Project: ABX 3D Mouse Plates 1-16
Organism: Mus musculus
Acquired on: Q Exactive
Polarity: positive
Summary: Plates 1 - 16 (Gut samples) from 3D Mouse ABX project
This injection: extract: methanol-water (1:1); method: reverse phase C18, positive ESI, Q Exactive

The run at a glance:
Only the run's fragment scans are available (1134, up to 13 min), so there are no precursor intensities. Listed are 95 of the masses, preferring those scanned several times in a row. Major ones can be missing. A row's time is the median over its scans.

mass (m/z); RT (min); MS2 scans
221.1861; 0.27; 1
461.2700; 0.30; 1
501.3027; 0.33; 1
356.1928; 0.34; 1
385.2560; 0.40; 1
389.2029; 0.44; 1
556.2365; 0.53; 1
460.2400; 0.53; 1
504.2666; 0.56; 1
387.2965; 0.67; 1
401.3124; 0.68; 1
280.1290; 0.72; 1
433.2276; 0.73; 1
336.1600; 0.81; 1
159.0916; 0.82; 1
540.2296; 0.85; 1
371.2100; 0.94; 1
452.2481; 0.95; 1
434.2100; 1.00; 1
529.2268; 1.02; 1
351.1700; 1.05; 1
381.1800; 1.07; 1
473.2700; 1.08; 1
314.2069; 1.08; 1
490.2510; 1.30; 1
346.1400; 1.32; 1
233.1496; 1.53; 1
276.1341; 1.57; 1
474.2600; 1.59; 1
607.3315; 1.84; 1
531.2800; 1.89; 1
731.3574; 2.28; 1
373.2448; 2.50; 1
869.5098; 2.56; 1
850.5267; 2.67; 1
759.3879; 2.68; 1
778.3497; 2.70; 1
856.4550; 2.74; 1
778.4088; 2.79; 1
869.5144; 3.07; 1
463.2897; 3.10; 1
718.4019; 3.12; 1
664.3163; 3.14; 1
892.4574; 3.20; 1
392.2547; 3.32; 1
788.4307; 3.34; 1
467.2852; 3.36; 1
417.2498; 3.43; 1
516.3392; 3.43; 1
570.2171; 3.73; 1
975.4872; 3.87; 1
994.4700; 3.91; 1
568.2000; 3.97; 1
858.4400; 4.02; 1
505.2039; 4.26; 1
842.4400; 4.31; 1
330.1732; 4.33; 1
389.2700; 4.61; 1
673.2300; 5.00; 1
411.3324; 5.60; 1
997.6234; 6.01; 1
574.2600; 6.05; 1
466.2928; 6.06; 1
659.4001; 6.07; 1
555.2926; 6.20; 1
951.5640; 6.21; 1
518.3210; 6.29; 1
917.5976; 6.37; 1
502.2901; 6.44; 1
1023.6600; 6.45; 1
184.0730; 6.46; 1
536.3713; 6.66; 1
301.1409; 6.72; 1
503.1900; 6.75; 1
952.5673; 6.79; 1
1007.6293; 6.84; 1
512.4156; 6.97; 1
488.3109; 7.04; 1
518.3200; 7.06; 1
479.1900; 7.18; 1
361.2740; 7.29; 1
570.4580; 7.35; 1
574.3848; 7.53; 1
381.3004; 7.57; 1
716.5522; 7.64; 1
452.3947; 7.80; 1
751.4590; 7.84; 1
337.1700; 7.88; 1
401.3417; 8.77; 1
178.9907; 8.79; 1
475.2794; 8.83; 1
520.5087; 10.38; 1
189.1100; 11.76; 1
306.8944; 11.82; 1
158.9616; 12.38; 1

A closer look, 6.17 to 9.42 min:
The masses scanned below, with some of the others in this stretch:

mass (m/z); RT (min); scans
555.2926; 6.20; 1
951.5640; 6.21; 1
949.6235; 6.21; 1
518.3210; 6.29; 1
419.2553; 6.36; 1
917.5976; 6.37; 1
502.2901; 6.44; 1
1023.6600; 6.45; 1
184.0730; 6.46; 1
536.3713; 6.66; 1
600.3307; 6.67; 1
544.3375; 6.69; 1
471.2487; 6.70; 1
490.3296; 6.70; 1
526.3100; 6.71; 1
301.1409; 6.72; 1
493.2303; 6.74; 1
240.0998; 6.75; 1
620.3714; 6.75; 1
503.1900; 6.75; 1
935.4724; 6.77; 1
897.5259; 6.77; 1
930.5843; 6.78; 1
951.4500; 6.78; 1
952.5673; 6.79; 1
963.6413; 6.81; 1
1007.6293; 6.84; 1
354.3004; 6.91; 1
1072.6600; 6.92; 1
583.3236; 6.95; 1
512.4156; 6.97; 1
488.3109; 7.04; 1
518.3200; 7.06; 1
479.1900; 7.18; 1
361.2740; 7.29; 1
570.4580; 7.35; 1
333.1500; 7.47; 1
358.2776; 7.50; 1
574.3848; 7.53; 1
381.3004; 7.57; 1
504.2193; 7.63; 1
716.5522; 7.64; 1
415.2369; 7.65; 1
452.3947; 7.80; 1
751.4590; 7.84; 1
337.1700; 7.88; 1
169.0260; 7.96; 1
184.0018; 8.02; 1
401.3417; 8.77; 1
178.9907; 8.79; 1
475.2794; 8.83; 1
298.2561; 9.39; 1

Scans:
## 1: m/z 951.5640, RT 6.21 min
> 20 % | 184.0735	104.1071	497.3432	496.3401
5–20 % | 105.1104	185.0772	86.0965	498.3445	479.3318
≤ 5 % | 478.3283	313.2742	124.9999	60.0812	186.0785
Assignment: Fragments with one fitting formula: 104.1071 C5H14NO+, 86.0965 C5H12N+. No confident formula. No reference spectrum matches.

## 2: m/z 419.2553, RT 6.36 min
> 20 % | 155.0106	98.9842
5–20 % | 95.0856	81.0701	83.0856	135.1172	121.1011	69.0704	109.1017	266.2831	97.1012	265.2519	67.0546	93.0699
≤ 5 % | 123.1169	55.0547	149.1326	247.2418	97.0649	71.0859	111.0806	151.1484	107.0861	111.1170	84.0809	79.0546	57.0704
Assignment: [M+H]+ of C21H39O6P; a weak lead is CPA(18:1(9Z)/0:0), CCCCCCCCC=CCCCCCCCC(=O)OCC1COP(=O)(O)O1 or something close to it.
Assigned peaks:
  55.0547 = C4H7+
  67.0546 = C5H7+
  69.0704 = C5H9+
  81.0701 = C6H9+
  83.0856 = C6H11+
  93.0699 = C7H9+
  95.0856 = C7H11+
  97.1012 = C7H13+
  98.9842 = H4O4P+
  109.1017 = C8H13+
  121.1011 = C9H13+
  123.1169 = C9H15+
  135.1172 = C10H15+
  149.1326 = C11H17+
  155.0106 = C3H8O5P+
  247.2418 = C18H31+
  265.2519 = C18H33O+

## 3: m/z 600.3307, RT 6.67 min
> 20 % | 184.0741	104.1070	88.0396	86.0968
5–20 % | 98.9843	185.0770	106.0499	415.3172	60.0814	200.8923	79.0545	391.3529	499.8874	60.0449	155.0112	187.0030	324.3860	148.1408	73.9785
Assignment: Tentatively the lipid LPS 24:5 (C30H50NO9P, [M+H]+).
Assigned peaks:
  60.0449 = C2H6NO+
  60.0814 = C3H10N+
  79.0545 = C6H7+
  86.0968 = C5H12N+
  88.0396 = C3H6NO2+
  98.9843 = H4O4P+
  104.1070 = C5H14NO+
  106.0499 = C3H8NO3+
  155.0112 = C3H8O5P+
  184.0741 = C5H15NO4P+

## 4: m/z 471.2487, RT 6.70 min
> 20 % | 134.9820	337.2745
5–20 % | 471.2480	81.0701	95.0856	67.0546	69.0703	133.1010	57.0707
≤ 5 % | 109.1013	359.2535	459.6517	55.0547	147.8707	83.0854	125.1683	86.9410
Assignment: [M+Na]+ of C22H41O7P; a weak lead is CCCCCC=CCC=CCCCCCCCC(=O)OCC(O)COP(=O)(O)OC or something close to it. Class: Glycerophospholipids.
Assigned peaks:
  57.0707 = C4H9+
  67.0546 = C5H7+
  69.0703 = C5H9+
  81.0701 = C6H9+
  95.0856 = C7H11+
  109.1013 = C8H13+
  133.1010 = C10H13+
  134.9820 = CH5NaO4P+
  337.2745 = C21H37O3+
  471.2480 = C22H41NaO7P+ (precursor)

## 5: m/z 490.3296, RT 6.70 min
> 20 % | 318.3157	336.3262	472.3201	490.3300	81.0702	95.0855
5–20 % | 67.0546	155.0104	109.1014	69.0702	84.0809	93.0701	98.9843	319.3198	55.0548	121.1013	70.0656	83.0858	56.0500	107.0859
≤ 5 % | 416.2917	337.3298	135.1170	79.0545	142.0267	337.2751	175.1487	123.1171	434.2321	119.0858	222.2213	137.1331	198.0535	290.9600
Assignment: Tentatively the lipid LPE O-20:3 (C25H48NO6P, [M+H]+).
Assigned peaks:
  55.0548 = C4H7+
  56.0500 = C3H6N+
  67.0546 = C5H7+
  69.0702 = C5H9+
  70.0656 = C4H8N+
  81.0702 = C6H9+
  83.0858 = C6H11+
  84.0809 = C5H10N+
  93.0701 = C7H9+
  95.0855 = C7H11+
  98.9843 = H4O4P+
  107.0859 = C8H11+
  109.1014 = C8H13+
  121.1013 = C9H13+
  135.1170 = C10H15+
  155.0104 = C3H8O5P+
  318.3157 = C22H40N+
  336.3262 = C22H42NO+
  416.2917 = C22H43NO4P+ loss of C3H6O2
  472.3201 = C25H47NO5P+ loss of H2O
  490.3300 = C25H49NO6P+ (precursor)

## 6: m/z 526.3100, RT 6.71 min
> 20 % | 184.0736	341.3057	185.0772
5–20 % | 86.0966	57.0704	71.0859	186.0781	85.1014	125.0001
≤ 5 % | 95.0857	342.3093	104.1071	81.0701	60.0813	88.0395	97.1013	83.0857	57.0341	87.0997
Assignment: Fragments with one fitting formula: 86.0966 C5H12N+, 85.1014 C6H13+, 71.0859 C5H11+, 57.0704 C4H9+. No confident formula. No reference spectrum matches.

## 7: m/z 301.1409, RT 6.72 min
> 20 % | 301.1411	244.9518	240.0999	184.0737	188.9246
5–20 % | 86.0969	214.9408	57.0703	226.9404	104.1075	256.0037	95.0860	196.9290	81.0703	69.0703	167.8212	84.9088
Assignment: Fragments with one fitting formula: 104.1075 C5H14NO+, 95.0860 C7H11+, 86.0969 C5H12N+, 81.0703 C6H9+, 69.0703 C5H9+, 57.0703 C4H9+. No confident formula. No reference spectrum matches.

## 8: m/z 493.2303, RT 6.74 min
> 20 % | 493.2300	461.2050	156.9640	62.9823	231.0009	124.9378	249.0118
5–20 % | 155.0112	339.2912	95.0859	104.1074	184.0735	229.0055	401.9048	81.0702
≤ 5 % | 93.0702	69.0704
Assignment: Comes out with scan 4, and the two masses fit one molecule, C22H41O7P, as [M+Na]+ there and [M+2Na-H]+ here. From this scan alone: Mass differences fit CH4O to 461.2050. Fragments with one fitting formula: 104.1074 C5H14NO+, 95.0859 C7H11+, 93.0702 C7H9+, 81.0702 C6H9+, 69.0704 C5H9+. No confident formula. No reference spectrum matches.

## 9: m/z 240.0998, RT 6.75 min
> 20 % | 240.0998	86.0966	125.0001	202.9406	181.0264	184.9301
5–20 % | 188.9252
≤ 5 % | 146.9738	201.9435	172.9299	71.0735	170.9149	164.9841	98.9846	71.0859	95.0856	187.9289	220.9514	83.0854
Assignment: Ion formula probably C8H19NO5P+.
Assigned peaks:
  86.0966 = C5H12N+
  125.0001 = C2H6O4P+
  181.0264 = C5H10O5P+ loss of C3H9N
  240.0998 = C8H19NO5P+ (precursor)
Ranked candidates:
  Glycero-3-phosphocholine, C[N+](C)(C)CCOP(=O)([O-])OCC(O)CO as [M+H-H2O]+: 0.24
  C[N+](C)(C)CCOP(=O)(O)OCCC=O as [M]+: 0.10
  2-oxopropyl 2-(trimethylazaniumyl)ethyl phosphate, CC(=O)COP(=O)([O-])OCC[N+](C)(C)C as [M]+: 0.04
  CCC(=O)OP(=O)(O)OCC[N+](C)(C)C as [M]+ (in silico): 0.03
  none of these: 0.59

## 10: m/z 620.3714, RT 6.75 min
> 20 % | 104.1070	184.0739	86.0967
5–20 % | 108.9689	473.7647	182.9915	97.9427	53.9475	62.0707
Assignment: Ion formula probably C34H55NO7P+.
Assigned peaks:
  86.0967 = C5H12N+
  104.1070 = C5H14NO+
  108.9689 = CH2O4P+
  184.0739 = C5H15NO4P+
Ranked candidates:
  Cc1ccc(C(=O)c2ccc(CCCCCCCCCCCCOCC(O)COP(=O)(O)OCC[N+](C)(C)C)cc2)cc1 as [M]+: 0.10
  Cc1ccc(C(=O)c2ccc(CCCCCCCCCCCCOCC(O)COP(=O)([O-])OCC[N+](C)(C)C)cc2)cc1 as [M+H]+: 0.05
  none of these: 0.85

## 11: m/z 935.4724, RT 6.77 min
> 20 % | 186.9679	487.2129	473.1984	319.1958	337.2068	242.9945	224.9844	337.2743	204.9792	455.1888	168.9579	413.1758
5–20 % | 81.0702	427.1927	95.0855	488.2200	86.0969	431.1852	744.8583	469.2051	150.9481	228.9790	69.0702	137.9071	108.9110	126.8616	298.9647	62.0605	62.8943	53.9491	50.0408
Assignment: Fragments with one fitting formula: 95.0855 C7H11+, 86.0969 C5H12N+, 81.0702 C6H9+, 69.0702 C5H9+, 62.0605 C2H8NO+. No confident formula. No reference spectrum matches.

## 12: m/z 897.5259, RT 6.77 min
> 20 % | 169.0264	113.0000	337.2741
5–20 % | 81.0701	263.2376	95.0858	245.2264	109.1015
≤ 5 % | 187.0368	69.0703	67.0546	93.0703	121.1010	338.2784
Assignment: C44H83O14P2+; most likely C22H41O7P as [2M+H]+. No structure assigned. This ion alone may not settle the call.
Assigned peaks:
  81.0701 = C6H9+
  95.0858 = C7H11+
  109.1015 = C8H13+
  113.0000 = CH6O4P+
  169.0264 = C4H10O5P+
  187.0368 = C4H12O6P+
  245.2264 = C18H29+
  263.2376 = C18H31O+
  337.2741 = C21H37O3+

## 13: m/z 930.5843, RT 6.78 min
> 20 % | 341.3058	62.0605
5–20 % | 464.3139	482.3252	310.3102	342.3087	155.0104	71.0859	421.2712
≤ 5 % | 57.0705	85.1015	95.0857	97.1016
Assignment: Fragments with one fitting formula: 71.0859 C5H11+, 62.0605 C2H8NO+. No confident formula. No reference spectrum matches.

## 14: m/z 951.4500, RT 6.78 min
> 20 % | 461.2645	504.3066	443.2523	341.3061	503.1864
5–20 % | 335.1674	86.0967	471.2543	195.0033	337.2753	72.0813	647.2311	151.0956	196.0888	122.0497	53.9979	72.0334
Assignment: Fragments with one fitting formula: 86.0967 C5H12N+, 72.0813 C4H10N+. No confident formula. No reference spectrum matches.

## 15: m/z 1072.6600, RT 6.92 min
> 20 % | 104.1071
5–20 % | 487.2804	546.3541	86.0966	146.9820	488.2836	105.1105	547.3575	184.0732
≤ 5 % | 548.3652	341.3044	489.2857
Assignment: Fragments with one fitting formula: 104.1071 C5H14NO+, 86.0966 C5H12N+. No confident formula. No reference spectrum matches.

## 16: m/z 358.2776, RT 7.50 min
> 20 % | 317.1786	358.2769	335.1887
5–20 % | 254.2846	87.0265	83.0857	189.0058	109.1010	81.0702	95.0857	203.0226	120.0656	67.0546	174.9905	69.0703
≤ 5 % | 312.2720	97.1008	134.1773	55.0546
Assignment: Fragments with one fitting formula: 120.0656 C4H10NO3+, 109.1010 C8H13+, 95.0857 C7H11+, 83.0857 C6H11+, 81.0702 C6H9+, 69.0703 C5H9+, 67.0546 C5H7+. No confident formula. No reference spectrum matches.

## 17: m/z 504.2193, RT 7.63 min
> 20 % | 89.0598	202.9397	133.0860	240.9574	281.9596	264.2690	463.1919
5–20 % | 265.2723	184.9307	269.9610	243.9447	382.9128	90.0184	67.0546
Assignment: Fragments with one fitting formula: 133.0860 C6H13O3+, 89.0598 C4H9O2+, 67.0546 C5H7+. No confident formula. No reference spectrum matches.

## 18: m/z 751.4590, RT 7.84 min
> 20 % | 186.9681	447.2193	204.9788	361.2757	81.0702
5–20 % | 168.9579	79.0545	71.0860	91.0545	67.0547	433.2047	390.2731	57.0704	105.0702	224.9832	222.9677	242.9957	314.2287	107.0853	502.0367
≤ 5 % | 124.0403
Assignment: Fragments with one fitting formula: 107.0853 C8H11+, 105.0702 C8H9+, 91.0545 C7H7+, 81.0702 C6H9+, 79.0545 C6H7+, 71.0860 C5H11+, 67.0547 C5H7+, 57.0704 C4H9+. No confident formula. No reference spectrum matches.

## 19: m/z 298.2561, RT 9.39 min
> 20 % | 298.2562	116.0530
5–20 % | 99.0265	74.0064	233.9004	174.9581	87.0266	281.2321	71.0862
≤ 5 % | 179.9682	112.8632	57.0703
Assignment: C18H36NS+; most likely C18H35NS as [M+H]+. No structure assigned.
Assigned peaks:
  57.0703 = C4H9+
  71.0862 = C5H11+
  74.0064 = C2H4NS+
  87.0266 = C4H7S+
  99.0265 = C5H7S+
  116.0530 = C5H10NS+
  298.2562 = C18H36NS+ (precursor)

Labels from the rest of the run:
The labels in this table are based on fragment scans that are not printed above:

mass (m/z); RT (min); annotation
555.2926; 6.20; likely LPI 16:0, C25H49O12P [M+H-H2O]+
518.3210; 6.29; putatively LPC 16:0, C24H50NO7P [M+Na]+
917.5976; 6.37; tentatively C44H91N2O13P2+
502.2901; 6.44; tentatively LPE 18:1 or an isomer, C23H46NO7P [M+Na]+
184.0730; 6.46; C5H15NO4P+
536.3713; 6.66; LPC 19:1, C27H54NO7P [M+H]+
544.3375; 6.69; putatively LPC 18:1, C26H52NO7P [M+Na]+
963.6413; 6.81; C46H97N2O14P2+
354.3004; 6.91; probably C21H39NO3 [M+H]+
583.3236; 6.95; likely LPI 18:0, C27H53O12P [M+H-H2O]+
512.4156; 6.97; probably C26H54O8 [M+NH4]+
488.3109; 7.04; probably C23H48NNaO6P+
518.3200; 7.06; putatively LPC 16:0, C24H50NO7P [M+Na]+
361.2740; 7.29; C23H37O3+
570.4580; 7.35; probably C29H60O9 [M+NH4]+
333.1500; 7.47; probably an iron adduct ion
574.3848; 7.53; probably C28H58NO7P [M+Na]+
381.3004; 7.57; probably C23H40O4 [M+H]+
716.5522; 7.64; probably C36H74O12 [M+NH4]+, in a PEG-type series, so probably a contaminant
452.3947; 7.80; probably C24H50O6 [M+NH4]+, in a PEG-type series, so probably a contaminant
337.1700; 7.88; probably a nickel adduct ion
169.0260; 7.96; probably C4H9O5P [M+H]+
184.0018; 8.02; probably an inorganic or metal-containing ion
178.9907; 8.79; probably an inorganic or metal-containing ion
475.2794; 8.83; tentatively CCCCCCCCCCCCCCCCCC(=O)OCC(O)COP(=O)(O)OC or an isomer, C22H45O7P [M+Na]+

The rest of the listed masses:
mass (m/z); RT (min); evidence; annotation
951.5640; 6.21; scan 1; unknown
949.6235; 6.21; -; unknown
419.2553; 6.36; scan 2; tentatively CPA(18:1(9Z)/0:0) or an isomer, C21H39O6P [M+H]+
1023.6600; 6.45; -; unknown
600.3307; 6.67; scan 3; tentatively LPS 24:5, C30H50NO9P [M+H]+
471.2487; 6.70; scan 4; tentatively CCCCCC=CCC=CCCCCCCCC(=O)OCC(O)COP(=O)(O)OC or an isomer, C22H41O7P [M+Na]+
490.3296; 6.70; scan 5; tentatively LPE O-20:3, C25H48NO6P [M+H]+
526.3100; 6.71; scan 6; unknown
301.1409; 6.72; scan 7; unknown
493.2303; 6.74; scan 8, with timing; probably [M+2Na-H]+ of the molecule that gives 471.2487 (tentatively CCCCCC=CCC=CCCCCCCCC(=O)OCC(O)COP(=O)(O)OC or an isomer)
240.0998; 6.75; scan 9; tentatively C8H19NO5P+
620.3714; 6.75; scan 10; tentatively C34H55NO7P+
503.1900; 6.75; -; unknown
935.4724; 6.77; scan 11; unknown
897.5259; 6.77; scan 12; probably C22H41O7P [2M+H]+
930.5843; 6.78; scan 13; unknown
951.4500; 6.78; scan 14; unknown
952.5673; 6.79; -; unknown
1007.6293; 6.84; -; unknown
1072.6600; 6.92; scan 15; unknown
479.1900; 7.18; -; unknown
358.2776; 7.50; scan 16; unknown
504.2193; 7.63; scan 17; unknown
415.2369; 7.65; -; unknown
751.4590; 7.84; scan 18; unknown
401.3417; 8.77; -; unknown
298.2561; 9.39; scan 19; probably C18H35NS [M+H]+

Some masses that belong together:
- At 6.70 min, 2 masses probably come from one molecule, tentatively CCCCCC=CCC=CCCCCCCCC(=O)OCC(O)COP(=O)(O)OC or an isomer (C22H41O7P): 471.2487 [M+Na]+ and 493.2303 [M+2Na-H]+.